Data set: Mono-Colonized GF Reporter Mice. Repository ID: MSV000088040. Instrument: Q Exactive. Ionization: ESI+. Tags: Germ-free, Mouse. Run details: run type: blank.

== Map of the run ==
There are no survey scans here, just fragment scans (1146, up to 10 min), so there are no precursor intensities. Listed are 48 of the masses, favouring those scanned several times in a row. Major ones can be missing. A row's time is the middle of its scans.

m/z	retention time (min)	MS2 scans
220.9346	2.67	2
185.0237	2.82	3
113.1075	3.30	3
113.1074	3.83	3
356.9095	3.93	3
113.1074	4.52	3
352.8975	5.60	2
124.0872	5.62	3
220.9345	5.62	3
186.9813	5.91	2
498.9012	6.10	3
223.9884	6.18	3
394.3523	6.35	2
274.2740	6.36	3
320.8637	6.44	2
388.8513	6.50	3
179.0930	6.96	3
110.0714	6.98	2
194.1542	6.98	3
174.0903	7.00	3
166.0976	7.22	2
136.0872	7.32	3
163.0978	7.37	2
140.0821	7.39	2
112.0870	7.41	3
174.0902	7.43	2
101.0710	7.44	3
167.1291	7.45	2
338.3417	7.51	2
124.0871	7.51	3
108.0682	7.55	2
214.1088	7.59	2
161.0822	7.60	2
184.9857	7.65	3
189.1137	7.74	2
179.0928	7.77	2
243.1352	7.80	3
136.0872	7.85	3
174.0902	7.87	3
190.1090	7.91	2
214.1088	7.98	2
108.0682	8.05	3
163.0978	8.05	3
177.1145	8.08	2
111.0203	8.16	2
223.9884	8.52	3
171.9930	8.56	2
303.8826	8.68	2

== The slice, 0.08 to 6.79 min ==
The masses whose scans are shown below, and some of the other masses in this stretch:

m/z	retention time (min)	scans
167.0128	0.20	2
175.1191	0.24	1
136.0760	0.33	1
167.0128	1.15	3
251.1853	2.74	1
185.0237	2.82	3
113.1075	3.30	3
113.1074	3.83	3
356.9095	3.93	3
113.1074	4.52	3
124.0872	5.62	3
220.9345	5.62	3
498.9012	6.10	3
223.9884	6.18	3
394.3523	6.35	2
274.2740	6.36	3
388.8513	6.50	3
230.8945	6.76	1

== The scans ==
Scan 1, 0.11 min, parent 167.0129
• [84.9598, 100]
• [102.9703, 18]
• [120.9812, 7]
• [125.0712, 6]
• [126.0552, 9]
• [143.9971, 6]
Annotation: Likely calcium adduct ion: CaC5H7N2O2+.

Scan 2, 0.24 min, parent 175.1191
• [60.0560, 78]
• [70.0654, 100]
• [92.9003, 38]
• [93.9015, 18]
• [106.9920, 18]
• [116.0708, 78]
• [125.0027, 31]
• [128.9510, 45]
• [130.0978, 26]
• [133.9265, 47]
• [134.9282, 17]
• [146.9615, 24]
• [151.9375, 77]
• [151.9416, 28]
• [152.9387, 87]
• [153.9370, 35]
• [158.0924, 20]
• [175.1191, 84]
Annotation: Ion C6H15N4O2+, likely [M+H]+ of C6H14N4O2; structure open. Some main peaks are unassigned, so the spectrum may be mixed.

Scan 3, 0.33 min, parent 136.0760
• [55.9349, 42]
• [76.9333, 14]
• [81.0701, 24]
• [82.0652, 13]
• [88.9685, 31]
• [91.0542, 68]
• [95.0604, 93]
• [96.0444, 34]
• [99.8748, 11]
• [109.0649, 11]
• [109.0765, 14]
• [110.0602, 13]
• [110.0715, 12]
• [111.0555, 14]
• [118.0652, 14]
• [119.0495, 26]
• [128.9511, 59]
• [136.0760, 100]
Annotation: The ion is C8H10NO+. This scan alone may not settle the call.

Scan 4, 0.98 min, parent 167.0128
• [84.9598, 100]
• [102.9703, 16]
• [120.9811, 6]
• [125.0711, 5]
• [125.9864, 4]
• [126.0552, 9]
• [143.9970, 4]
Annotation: Likely calcium adduct ion: CaC5H7N2O2+.

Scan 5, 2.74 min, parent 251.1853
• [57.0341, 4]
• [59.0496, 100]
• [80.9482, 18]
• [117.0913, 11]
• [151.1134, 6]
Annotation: [M+H]+ of C12H26O5; best candidate, uncertain: Tetrapropylene glycol, CC(O)COC(C)COC(C)COC(C)CO.
Assigned peaks: 57.0341: C3H5O+ | 59.0496: C3H7O+ | 117.0913: C6H13O2+
Possible structures for C12H26O5 [M+H]+ (probability): Tetrapropylene glycol, CC(O)COC(C)COC(C)COC(C)CO 0.51 | CC(O)COC(C)COCC(C)OCC(C)O 0.06 | 1-[2-[2-(2-hydroxypropoxy)propoxy]propoxy]propan-2-ol, CC(O)COCC(C)OCC(C)OCC(C)O 0.05 | CC(O)COCC(C)OC(C)COCC(C)O 0.05 | 3-[3-[3-(3-hydroxypropoxy)propoxy]propoxy]propan-1-ol, OCCCOCCCOCCCOCCCO 0.05 | not listed 0.28

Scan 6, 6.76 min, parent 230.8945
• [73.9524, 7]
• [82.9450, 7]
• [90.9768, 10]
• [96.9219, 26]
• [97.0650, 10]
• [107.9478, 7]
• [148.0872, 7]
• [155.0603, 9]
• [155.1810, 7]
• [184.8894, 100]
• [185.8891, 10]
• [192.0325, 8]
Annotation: Reads as inorganic or metal-containing ion.

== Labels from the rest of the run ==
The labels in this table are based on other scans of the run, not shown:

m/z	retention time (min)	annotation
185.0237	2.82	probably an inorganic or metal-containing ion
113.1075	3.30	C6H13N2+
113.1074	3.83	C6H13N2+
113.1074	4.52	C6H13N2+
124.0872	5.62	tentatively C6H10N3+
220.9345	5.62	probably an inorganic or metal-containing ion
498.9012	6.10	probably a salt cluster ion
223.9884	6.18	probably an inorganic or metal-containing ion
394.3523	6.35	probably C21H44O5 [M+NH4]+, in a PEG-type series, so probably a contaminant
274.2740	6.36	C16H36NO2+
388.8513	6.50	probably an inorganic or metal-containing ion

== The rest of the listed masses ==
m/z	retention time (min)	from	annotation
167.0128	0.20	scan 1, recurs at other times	probably a calcium adduct ion (perhaps background, or a peak's tail)
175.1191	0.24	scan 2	probably C6H14N4O2 [M+H]+ (the spectrum may be mixed)
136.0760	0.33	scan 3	probably C8H10NO+
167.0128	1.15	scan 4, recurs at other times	probably a calcium adduct ion (perhaps background, or a peak's tail)
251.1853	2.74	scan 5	tentatively Tetrapropylene glycol, C12H26O5 [M+H]+, usually a lab contaminant
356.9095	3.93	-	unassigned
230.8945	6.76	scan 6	probably an inorganic or metal-containing ion